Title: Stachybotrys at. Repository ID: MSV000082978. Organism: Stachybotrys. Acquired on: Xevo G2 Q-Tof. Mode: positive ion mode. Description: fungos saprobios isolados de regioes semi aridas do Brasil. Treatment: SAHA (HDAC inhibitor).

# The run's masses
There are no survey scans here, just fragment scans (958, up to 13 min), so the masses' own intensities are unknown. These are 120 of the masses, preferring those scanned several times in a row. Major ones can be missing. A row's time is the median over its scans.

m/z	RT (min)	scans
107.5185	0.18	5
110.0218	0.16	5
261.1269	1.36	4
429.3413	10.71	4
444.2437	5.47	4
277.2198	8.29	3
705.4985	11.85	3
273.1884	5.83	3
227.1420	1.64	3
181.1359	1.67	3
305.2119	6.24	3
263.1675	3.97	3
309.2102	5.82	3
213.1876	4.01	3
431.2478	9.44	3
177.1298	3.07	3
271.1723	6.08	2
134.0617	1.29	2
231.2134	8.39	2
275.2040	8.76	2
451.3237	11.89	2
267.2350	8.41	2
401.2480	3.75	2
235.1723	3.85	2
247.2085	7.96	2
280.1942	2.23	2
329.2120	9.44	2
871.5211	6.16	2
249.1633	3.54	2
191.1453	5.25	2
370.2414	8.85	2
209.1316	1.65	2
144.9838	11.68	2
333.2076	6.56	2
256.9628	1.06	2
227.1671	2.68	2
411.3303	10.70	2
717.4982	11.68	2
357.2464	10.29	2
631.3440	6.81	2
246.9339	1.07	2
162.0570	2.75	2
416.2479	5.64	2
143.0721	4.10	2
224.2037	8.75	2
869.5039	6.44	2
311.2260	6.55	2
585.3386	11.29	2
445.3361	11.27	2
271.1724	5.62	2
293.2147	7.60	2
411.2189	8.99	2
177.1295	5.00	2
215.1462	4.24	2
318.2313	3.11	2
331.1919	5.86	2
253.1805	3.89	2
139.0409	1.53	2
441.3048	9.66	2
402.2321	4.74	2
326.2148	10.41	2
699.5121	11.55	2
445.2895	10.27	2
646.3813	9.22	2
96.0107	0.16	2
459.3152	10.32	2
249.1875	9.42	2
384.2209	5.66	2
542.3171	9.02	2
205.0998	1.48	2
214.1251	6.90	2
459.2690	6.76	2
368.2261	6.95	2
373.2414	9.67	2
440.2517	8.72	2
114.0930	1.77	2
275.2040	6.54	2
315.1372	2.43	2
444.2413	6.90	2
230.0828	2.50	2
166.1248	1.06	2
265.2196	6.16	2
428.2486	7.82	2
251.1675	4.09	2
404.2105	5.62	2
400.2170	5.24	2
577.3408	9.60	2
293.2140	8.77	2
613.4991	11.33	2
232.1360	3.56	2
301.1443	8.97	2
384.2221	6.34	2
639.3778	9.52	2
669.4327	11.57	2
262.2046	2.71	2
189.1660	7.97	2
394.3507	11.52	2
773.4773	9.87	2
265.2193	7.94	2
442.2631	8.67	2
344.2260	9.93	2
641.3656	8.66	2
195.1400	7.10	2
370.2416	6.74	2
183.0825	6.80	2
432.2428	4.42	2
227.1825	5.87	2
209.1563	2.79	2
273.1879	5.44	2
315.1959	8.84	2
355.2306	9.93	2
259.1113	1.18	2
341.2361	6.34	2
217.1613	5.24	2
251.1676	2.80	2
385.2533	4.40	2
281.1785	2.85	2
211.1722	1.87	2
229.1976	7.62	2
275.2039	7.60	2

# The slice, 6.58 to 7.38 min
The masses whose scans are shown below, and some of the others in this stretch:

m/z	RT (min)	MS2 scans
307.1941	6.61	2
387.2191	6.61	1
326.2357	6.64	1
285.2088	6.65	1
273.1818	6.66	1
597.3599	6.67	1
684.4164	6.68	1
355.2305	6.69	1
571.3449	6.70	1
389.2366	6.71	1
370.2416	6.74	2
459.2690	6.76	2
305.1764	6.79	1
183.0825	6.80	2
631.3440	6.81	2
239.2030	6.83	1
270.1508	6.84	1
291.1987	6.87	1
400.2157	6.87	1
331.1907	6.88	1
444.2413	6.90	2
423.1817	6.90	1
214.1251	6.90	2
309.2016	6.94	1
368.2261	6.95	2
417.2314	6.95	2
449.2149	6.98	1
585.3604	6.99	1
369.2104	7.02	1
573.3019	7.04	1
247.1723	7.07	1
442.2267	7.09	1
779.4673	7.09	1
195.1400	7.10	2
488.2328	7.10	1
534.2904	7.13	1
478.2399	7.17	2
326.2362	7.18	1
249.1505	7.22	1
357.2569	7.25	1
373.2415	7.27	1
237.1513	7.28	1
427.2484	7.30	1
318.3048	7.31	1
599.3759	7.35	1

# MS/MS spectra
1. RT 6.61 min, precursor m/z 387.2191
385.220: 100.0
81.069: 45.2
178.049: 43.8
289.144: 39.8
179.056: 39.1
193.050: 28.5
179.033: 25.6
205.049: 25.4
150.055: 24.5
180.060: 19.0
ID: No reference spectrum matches. Formula: undetermined. Low-mass fragments fit 81.069 C6H9+.

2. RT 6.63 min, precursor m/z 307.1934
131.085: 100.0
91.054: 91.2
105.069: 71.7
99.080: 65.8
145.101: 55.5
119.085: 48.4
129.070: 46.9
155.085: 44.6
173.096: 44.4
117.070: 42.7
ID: The ion is C18H27O4+.
Annotated peaks: 173.096 = C12H13O+; 155.085 = C12H11+; 145.101 = C11H13+; 131.085 = C10H11+; 129.070 = C10H9+; 119.085 = C9H11+; 117.070 = C9H9+; 105.069 = C8H9+; 99.080 = C6H11O+; 91.054 = C7H7+

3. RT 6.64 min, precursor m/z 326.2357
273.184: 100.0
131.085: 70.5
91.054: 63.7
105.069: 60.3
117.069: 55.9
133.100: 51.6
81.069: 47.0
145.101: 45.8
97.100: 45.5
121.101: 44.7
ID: The ion is C18H32NO4+.
Annotated peaks: 273.184 = C18H25O2+ (loss of 2 H2O + NH3); 145.101 = C11H13+; 131.085 = C10H11+; 117.069 = C9H9+; 105.069 = C8H9+; 97.100 = C7H13+; 91.054 = C7H7+; 81.069 = C6H9+

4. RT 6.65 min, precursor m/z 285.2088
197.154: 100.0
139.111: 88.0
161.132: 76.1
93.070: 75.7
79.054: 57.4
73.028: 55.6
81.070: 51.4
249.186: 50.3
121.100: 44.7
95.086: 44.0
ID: Likely formula C16H28O4 ([M+H]+, ion C16H29O4+).
Annotated peaks: 249.186 = C16H25O2+ (loss of 2 H2O); 197.154 = C12H21O2+ (loss of C4H8O2); 139.111 = C9H15O+; 95.086 = C7H11+; 93.070 = C7H9+; 81.070 = C6H9+; 79.054 = C6H7+; 73.028 = C3H5O2+

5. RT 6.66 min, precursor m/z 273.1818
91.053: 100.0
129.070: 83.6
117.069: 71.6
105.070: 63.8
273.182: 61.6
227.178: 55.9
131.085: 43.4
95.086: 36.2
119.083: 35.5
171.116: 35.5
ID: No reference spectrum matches. Formula candidates: C13H25N2O4+ 0.24. Low-mass fragments fit 105.070 C8H9+, 95.086 C7H11+, 91.053 C7H7+. Often a marker: 91.053 (benzyl or tropylium); isomers are possible.

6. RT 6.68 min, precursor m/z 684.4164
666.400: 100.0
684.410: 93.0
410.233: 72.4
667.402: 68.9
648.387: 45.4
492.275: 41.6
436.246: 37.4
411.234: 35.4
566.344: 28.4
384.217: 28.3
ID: Best ion formula, uncertain: C39H58NO9+.
Annotated peaks: 684.410 = precursor; 667.402 = C39H57NO8+•; 666.400 = C39H56NO8+ (loss of H2O); 648.387 = C39H54NO7+ (loss of 2 H2O); 566.344 = C34H48NO6+; 492.275 = C30H38NO5+; 436.246 = C27H34NO4+; 410.233 = C25H32NO4+; 384.217 = C23H30NO4+

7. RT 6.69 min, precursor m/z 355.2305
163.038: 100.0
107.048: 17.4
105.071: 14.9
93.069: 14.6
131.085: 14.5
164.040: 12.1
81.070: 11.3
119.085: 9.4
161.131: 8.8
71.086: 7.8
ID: The ion is C23H31O3+.
Annotated peaks: 163.038 = C9H7O3+; 161.131 = C12H17+; 131.085 = C10H11+; 119.085 = C9H11+; 107.048 = C7H7O+; 105.071 = C8H9+; 93.069 = C7H9+; 81.070 = C6H9+; 71.086 = C5H11+

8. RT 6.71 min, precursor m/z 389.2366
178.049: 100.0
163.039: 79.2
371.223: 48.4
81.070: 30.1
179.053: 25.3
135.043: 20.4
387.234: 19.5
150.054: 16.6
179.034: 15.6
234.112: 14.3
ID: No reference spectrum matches. Formula: undetermined. Precursor loses H2O to 371.223. Low-mass fragments fit 81.070 C6H9+.

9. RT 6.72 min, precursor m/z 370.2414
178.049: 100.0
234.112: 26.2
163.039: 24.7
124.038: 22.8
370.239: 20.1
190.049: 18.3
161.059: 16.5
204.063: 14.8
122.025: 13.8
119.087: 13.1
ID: Best ion formula, uncertain: C23H32NO3+.
Annotated peaks: 370.239 = precursor; 234.112 = C13H16NO3+; 190.049 = C10H8NO3+; 178.049 = C9H8NO3+; 163.039 = C9H7O3+; 161.059 = C10H9O2+

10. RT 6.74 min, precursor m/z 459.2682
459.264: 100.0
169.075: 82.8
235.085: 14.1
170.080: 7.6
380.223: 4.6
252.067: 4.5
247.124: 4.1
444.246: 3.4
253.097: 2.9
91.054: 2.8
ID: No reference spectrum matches. Formula candidates: C29H35N2O3+ 0.33.

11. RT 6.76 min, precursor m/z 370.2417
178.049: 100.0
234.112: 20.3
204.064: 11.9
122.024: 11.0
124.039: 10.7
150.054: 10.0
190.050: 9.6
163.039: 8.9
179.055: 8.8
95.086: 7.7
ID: [M+H]+ of C23H31NO3; a weak lead is Chartarutine B, CC(C)=CCCC(C)=CCCC(C)=CCc1c(O)cc2c(c1O)CNC2=O or something close to it. Class: Prenol lipids.
Structure candidates for C23H31NO3 [M+H]+, most likely first: 0.23 Chartarutine B, CC(C)=CCCC(C)=CCCC(C)=CCc1c(O)cc2c(c1O)CNC2=O; 0.77 something else
Annotated peaks: 234.112 = C13H16NO3+; 204.064 = C11H10NO3+; 190.050 = C10H8NO3+; 178.049 = C9H8NO3+; 163.039 = C9H7O3+; 150.054 = C8H8NO2+; 124.039 = C6H6NO2+; 122.024 = C6H4NO2+; 95.086 = C7H11+

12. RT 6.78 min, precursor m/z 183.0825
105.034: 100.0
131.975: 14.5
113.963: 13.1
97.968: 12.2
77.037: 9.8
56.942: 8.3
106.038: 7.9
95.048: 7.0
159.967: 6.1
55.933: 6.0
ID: Likely Benzophenone, O=C(c1ccccc1)c1ccccc1 (C13H10O, [M+H]+). Class: Benzene and substituted derivatives.
Structure candidates for C13H10O [M+H]+, most likely first: 0.71 Benzophenone, O=C(c1ccccc1)c1ccccc1; 0.06 1-phenylhepta-2,4-diyn-1-one, CCC#CC#CC(=O)c1ccccc1; 0.05 2-cyclopenta-2,4-dien-1-ylidene-1-phenylethanone, O=C(C=C1C=CC=C1)c1ccccc1; 0.03 C=C1C=CC=C1C(=O)c1ccccc1 (in silico); 0.15 something else
Annotated peaks: 105.034 = C7H5O+ benzoyl; 95.048 = C6H7O+ (loss of C7H4)

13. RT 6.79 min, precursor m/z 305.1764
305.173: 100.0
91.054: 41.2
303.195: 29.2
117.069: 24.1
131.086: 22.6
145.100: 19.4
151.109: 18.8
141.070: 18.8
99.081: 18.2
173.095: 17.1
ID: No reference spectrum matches. Formula: undetermined. Low-mass fragments fit 145.100 C11H13+, 141.070 C11H9+, 131.086 C10H11+, 91.054 C7H7+. Often a marker: 91.054 (benzyl or tropylium); isomers are possible.

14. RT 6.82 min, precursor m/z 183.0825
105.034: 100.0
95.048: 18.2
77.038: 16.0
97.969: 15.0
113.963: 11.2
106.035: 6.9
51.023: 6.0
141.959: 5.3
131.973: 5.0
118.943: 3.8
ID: Likely Benzophenone, O=C(c1ccccc1)c1ccccc1 (C13H10O, [M+H]+).
Structure candidates for C13H10O [M+H]+, most likely first: 0.71 Benzophenone, O=C(c1ccccc1)c1ccccc1; 0.06 1-phenylhepta-2,4-diyn-1-one, CCC#CC#CC(=O)c1ccccc1; 0.05 2-cyclopenta-2,4-dien-1-ylidene-1-phenylethanone, O=C(C=C1C=CC=C1)c1ccccc1; 0.03 C=C1C=CC=C1C(=O)c1ccccc1 (in silico); 0.15 something else
Annotated peaks: 105.034 = C7H5O+ benzoyl; 95.048 = C6H7O+ (loss of C7H4); 77.038 = C6H5+ phenyl; 51.023 = C4H3+

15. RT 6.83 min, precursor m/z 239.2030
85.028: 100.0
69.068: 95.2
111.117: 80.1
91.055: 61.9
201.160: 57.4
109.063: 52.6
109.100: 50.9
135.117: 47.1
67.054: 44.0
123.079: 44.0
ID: Likely formula C15H26O2 ([M+H]+, ion C15H27O2+).

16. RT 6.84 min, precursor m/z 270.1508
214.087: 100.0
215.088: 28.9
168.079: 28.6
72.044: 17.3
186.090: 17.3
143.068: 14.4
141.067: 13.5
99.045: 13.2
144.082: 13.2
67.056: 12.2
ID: Likely formula C17H19NO2 ([M+H]+, ion C17H20NO2+).
Structure candidates for C17H19NO2 [M+H]+, most likely first: 0.15 tert-butyl 3-(3-methyl-2-pyridinyl)benzoate, Cc1cccnc1-c1cccc(C(=O)OC(C)(C)C)c1; 0.85 something else
Annotated peaks: 214.087 = C13H12NO2+ (loss of C4H8); 186.090 = C12H12NO+ (loss of C5H8O); 72.044 = C3H6NO+

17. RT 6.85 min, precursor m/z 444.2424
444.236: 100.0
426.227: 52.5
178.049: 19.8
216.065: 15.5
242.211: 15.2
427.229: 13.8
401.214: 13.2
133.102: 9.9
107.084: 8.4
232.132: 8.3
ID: Likely formula C25H33NO6 ([M+H]+, ion C25H34NO6+).
Structure candidates for C25H33NO6 [M+H]+, most likely first: 0.32 Chartarlactam K, CC(=O)OC1C(O)CC2(C)C(CCC(C)C23Cc2c(O)cc4c(c2O3)CNC4=O)C1(C)C; 0.68 something else
Annotated peaks: 444.236 = precursor; 426.227 = C25H32NO5+ (loss of H2O); 242.211 = C14H28NO2+; 232.132 = C14H18NO2+; 216.065 = C12H10NO3+; 178.049 = C9H8NO3+; 107.084 = C8H11+

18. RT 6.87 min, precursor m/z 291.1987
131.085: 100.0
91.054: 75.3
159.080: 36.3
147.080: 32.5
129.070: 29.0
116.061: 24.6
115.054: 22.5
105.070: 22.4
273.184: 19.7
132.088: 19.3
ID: The ion is C18H27O3+.
Structure candidates for C18H30O5 [M+H-2H2O]+, most likely first: 0.33 CCCCCC(=O)CCC1C(O)CC(O)C1CC=CCC(=O)O; 0.67 something else
Annotated peaks: 273.184 = C18H25O2+ (loss of H2O); 159.080 = C11H11O+; 147.080 = C10H11O+; 131.085 = C10H11+; 129.070 = C10H9+; 116.061 = C9H8+•; 115.054 = C9H7+; 105.070 = C8H9+; 91.054 = C7H7+

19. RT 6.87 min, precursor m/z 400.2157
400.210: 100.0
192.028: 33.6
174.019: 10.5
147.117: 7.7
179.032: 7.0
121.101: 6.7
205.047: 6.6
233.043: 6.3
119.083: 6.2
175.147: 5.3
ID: Best ion formula, uncertain: C23H30NO5+.
Structure candidates for C23H29NO5 [M+H]+, most likely first: 0.21 Chartarlactam A, CC1CCC2C(C)(C)C(O)CCC2(C)C12Cc1c(O)cc3c(c1O2)C(=O)NC3=O; 0.13 Spirodihydrobenzofuranlactam V, CC1CCC2C(C)(C)C(O)CCC2(C)C12Cc1c(cc3c(c1O)C(=O)N=C3O)O2; 0.66 something else
Annotated peaks: 400.210 = precursor; 233.043 = C12H9O5+; 192.028 = C9H6NO4+; 179.032 = C9H7O4+; 175.147 = C13H19+; 147.117 = C11H15+

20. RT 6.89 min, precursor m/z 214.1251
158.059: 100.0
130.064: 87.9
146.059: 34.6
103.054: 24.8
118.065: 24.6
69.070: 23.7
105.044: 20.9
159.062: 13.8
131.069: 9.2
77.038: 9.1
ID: Likely formula C14H15NO ([M+H]+, ion C14H16NO+).
Structure candidates for C14H15NO [M+H]+, most likely first: 0.18 6-(3-methylbut-2-enyl)-1H-indole-3-carbaldehyde, CC(C)=CCc1ccc2c(C=O)c[nH]c2c1; 0.03 CC(C)=CCc1ccc2[nH]cc(C=O)c2c1 (in silico); 0.79 something else
Annotated peaks: 158.059 = C10H8NO+ (loss of C4H8); 146.059 = C9H8NO+ (loss of C5H8); 130.064 = C9H8N+ (loss of C5H8O); 118.065 = C8H8N+ (loss of C6H8O); 103.054 = C8H7+; 77.038 = C6H5+; 69.070 = C5H9+

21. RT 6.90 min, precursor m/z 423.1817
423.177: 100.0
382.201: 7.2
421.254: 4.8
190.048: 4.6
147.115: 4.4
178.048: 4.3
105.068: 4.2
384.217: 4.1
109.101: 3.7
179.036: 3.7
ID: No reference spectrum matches. Formula: undetermined. Low-mass fragments fit 109.101 C8H13+.

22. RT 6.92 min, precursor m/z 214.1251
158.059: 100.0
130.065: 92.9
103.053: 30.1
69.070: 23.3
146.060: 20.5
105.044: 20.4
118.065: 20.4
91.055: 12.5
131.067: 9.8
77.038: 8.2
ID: The ion is C14H16NO+. Class: Indoles and derivatives.
Annotated peaks: 158.059 = C10H8NO+ (loss of C4H8); 146.060 = C9H8NO+ (loss of C5H8); 130.065 = C9H8N+ (loss of C5H8O); 118.065 = C8H8N+ (loss of C6H8O); 103.053 = C8H7+; 91.055 = C7H7+; 77.038 = C6H5+; 69.070 = C5H9+

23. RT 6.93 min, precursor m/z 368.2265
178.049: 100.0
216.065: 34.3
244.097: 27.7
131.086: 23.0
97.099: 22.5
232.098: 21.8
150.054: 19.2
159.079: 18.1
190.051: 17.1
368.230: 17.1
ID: Best ion formula, uncertain: C23H30NO3+.
Annotated peaks: 244.097 = C14H14NO3+; 232.098 = C13H14NO3+; 216.065 = C12H10NO3+; 178.049 = C9H8NO3+; 150.054 = C8H8NO2+; 131.086 = C10H11+

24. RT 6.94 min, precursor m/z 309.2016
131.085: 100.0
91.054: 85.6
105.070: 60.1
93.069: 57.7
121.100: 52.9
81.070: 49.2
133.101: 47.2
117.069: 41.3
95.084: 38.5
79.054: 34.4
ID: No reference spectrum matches. Formula candidates: C17H29N2OS+ 0.24. Low-mass fragments fit 105.070 C8H9+, 93.069 C7H9+, 91.054 C7H7+, 81.070 C6H9+, 79.054 C6H7+. Often a marker: 91.054 (benzyl or tropylium); isomers are possible.

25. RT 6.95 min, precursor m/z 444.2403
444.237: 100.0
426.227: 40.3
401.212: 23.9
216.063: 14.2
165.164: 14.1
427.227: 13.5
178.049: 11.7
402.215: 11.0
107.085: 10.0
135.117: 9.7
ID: Best ion formula, uncertain: C25H34NO6+. This scan alone may not settle the call.
Structure candidates for C25H33NO6 [M+H]+, most likely first: 0.20 Chartarlactam K, CC(=O)OC1C(O)CC2(C)C(CCC(C)C23Cc2c(O)cc4c(c2O3)CNC4=O)C1(C)C; 0.80 something else
Annotated peaks: 444.237 = precursor; 426.227 = C25H32NO5+ (loss of H2O); 216.063 = C9H12O6+•; 178.049 = C9H8NO3+; 165.164 = C12H21+; 135.117 = C10H15+; 107.085 = C8H11+

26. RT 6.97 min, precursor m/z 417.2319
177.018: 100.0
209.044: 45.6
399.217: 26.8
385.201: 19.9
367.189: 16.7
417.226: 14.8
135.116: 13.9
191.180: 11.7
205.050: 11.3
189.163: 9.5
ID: Likely formula C24H32O6 ([M+H]+, ion C24H33O6+).
Structure candidates for C24H32O6 [M+H]+, most likely first: 0.26 Stachartin G, COC1OC(=O)c2c1cc(O)c1c2OC2(C1)C(C)CCC1C(C)(C)C(O)CCC12C; 0.74 something else
Annotated peaks: 417.226 = precursor; 399.217 = C24H31O5+ (loss of H2O); 385.201 = C23H29O5+ (loss of CH4O); 367.189 = C23H27O4+; 209.044 = C10H9O5+; 205.050 = C11H9O4+; 191.180 = C14H23+; 189.163 = C14H21+; 177.018 = C9H5O4+; 135.116 = C10H15+

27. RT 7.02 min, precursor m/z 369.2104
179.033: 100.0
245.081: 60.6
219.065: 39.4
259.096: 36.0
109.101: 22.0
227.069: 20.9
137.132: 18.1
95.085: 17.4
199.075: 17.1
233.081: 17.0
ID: The ion is C23H29O4+.
Annotated peaks: 259.096 = C15H15O4+; 245.081 = C14H13O4+; 233.081 = C13H13O4+; 227.069 = C14H11O3+; 219.065 = C12H11O4+; 199.075 = C13H11O2+; 179.033 = C9H7O4+; 137.132 = C10H17+; 109.101 = C8H13+; 95.085 = C7H11+

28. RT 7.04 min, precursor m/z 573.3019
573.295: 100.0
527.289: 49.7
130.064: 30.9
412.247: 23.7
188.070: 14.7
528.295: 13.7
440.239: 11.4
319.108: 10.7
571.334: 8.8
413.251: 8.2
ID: Likely formula C34H40N2O6 ([M+H]+, ion C34H41N2O6+).
Structure candidates for C34H40N2O6 [M+H]+, most likely first: 0.43 CC(C)=CCCC(C)=CCCC1(C)Oc2c(c(O)cc3c2CN(C(Cc2c[nH]c4ccccc24)C(=O)O)C3=O)CC1O; 0.57 something else
Annotated peaks: 573.295 = precursor; 527.289 = C33H39N2O4+ (loss of CH2O2); 412.247 = C25H34NO4+; 319.108 = C19H15N2O3+; 188.070 = C11H10NO2+; 130.064 = C9H8N+

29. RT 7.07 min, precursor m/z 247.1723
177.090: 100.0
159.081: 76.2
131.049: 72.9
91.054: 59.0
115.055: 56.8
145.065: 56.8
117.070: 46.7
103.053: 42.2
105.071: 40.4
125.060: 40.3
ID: The ion is C16H23O2+.
Annotated peaks: 177.090 = C11H13O2+ (loss of C5H10); 159.081 = C11H11O+ (loss of C5H12O); 145.065 = C10H9O+; 131.049 = C9H7O+; 125.060 = C7H9O2+; 117.070 = C9H9+; 115.055 = C9H7+; 105.071 = C8H9+; 103.053 = C8H7+; 91.054 = C7H7+

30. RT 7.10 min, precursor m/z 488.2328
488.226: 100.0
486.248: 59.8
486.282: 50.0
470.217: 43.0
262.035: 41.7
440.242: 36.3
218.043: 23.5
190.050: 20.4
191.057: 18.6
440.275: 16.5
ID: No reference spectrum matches. Formula: undetermined. Precursor loses H2O to 470.217.

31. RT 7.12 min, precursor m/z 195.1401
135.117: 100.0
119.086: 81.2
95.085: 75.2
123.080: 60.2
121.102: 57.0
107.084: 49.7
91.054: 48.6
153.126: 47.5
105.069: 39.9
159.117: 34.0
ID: The ion is C12H19O2+.
Annotated peaks: 159.117 = C12H15+ (loss of 2 H2O); 135.117 = C10H15+ (loss of C2H4O2); 123.080 = C8H11O+ (loss of C4H8O); 119.086 = C9H11+ (loss of C3H8O2); 107.084 = C8H11+ (loss of C4H8O2); 105.069 = C8H9+ (loss of C4H10O2); 95.085 = C7H11+; 91.054 = C7H7+

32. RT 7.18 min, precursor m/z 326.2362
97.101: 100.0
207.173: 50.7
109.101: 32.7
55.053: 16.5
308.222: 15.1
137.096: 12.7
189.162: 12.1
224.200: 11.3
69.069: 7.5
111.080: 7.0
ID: The ion is C18H32NO4+.
Annotated peaks: 308.222 = C18H30NO3+ (loss of H2O); 224.200 = C14H26NO+; 207.173 = C14H23O+; 189.162 = C14H21+; 137.096 = C9H13O+; 111.080 = C7H11O+; 109.101 = C8H13+; 97.101 = C7H13+; 69.069 = C5H9+; 55.053 = C4H7+

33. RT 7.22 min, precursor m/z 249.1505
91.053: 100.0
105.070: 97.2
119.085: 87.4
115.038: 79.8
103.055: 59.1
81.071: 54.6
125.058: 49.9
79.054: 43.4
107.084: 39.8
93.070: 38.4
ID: The ion is C15H21O3+.
Annotated peaks: 119.085 = C9H11+; 115.038 = C5H7O3+; 105.070 = C8H9+; 103.055 = C8H7+; 93.070 = C7H9+; 91.053 = C7H7+; 79.054 = C6H7+

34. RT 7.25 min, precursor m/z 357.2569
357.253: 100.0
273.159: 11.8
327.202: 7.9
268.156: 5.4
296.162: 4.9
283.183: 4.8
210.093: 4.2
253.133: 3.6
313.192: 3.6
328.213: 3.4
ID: Best ion formula, uncertain: C22H33N2O2+.

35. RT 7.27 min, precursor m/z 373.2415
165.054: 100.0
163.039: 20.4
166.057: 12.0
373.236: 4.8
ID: Likely formula C23H32O4 ([M+H]+, ion C23H33O4+).
Structure candidates for C23H32O4 [M+H]+, most likely first: 0.23 LL-Z1272.Episilon, CC(=CCc1c(O)cc(C)c(C=O)c1O)CCC1(C)C(C)CCC(=O)C1C; 0.17 Cc1cc(O)c2c(c1C=O)OC1(C2)C(C)CCC2C(C)(C)C(O)CCC21C; 0.05 CC1=C(Cc2c(O)cc(C)c(C=O)c2O)C2(C)CCC(O)C(C)(C)C2CC1; 0.55 something else
Annotated peaks: 373.236 = precursor; 165.054 = C9H9O3+; 163.039 = C9H7O3+

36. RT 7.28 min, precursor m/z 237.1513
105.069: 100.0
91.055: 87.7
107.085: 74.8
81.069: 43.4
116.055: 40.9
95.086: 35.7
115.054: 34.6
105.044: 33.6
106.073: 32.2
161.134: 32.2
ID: The ion is C14H21O3+.

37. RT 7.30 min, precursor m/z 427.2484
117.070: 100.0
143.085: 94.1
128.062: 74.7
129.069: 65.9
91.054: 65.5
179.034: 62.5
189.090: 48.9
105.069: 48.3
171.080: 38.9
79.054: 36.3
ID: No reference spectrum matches. Formula candidates: C21H35N2O7+ 0.19; C19H40O8P+ 0.16. Low-mass fragments fit 143.085 C11H11+, 129.069 C10H9+, 117.070 C9H9+, 91.054 C7H7+, 79.054 C6H7+. Often a marker: 91.054 (benzyl or tropylium); isomers are possible.

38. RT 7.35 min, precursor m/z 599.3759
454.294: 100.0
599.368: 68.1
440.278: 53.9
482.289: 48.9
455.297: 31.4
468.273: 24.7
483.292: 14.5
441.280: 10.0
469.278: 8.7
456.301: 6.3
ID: Likely formula C34H50N2O7 ([M+H]+, ion C34H51N2O7+).
Annotated peaks: 599.368 = precursor; 482.289 = C29H40NO5+; 468.273 = C28H38NO5+; 454.294 = C28H40NO4+; 440.278 = C27H38NO4+

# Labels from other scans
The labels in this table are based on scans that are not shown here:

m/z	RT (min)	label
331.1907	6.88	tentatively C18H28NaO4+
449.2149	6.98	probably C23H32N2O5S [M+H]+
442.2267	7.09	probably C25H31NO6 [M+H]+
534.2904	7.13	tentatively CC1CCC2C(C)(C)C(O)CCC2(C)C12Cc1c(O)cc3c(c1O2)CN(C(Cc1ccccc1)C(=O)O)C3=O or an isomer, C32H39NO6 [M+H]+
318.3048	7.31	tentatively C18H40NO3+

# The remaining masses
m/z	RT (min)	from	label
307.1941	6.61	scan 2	C18H27O4+
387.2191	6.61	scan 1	no label
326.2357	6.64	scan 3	C18H32NO4+
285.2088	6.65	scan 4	probably C16H28O4 [M+H]+
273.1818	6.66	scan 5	no label
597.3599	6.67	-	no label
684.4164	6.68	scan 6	tentatively C39H58NO9+
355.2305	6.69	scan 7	C23H31O3+
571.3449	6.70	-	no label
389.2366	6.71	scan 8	no label
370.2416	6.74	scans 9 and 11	tentatively Chartarutine B or an isomer, C23H31NO3 [M+H]+
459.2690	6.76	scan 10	no label
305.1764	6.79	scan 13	no label
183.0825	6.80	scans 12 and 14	likely Benzophenone, C13H10O [M+H]+, usually a lab contaminant
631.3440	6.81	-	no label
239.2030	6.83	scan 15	probably C15H26O2 [M+H]+
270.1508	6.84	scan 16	probably C17H19NO2 [M+H]+
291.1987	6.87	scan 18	C18H27O3+
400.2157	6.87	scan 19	tentatively C23H30NO5+
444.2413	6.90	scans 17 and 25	probably C25H33NO6 [M+H]+
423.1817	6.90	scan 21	no label
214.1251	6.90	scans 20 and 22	probably C14H15NO [M+H]+
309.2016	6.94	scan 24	no label
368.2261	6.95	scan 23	tentatively C23H30NO3+
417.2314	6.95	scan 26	probably C24H32O6 [M+H]+
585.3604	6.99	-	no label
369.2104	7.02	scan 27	C23H29O4+
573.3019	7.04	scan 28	probably C34H40N2O6 [M+H]+
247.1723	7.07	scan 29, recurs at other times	C16H23O2+ (perhaps background, or a peak's tail)
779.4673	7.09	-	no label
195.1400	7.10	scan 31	C12H19O2+
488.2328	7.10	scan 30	no label
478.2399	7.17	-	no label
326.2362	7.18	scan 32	C18H32NO4+
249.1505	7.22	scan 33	C15H21O3+
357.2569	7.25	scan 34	tentatively C22H33N2O2+
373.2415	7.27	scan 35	probably C23H32O4 [M+H]+
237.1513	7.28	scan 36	probably C14H21O3+
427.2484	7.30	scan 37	no label
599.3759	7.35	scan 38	probably C34H50N2O7 [M+H]+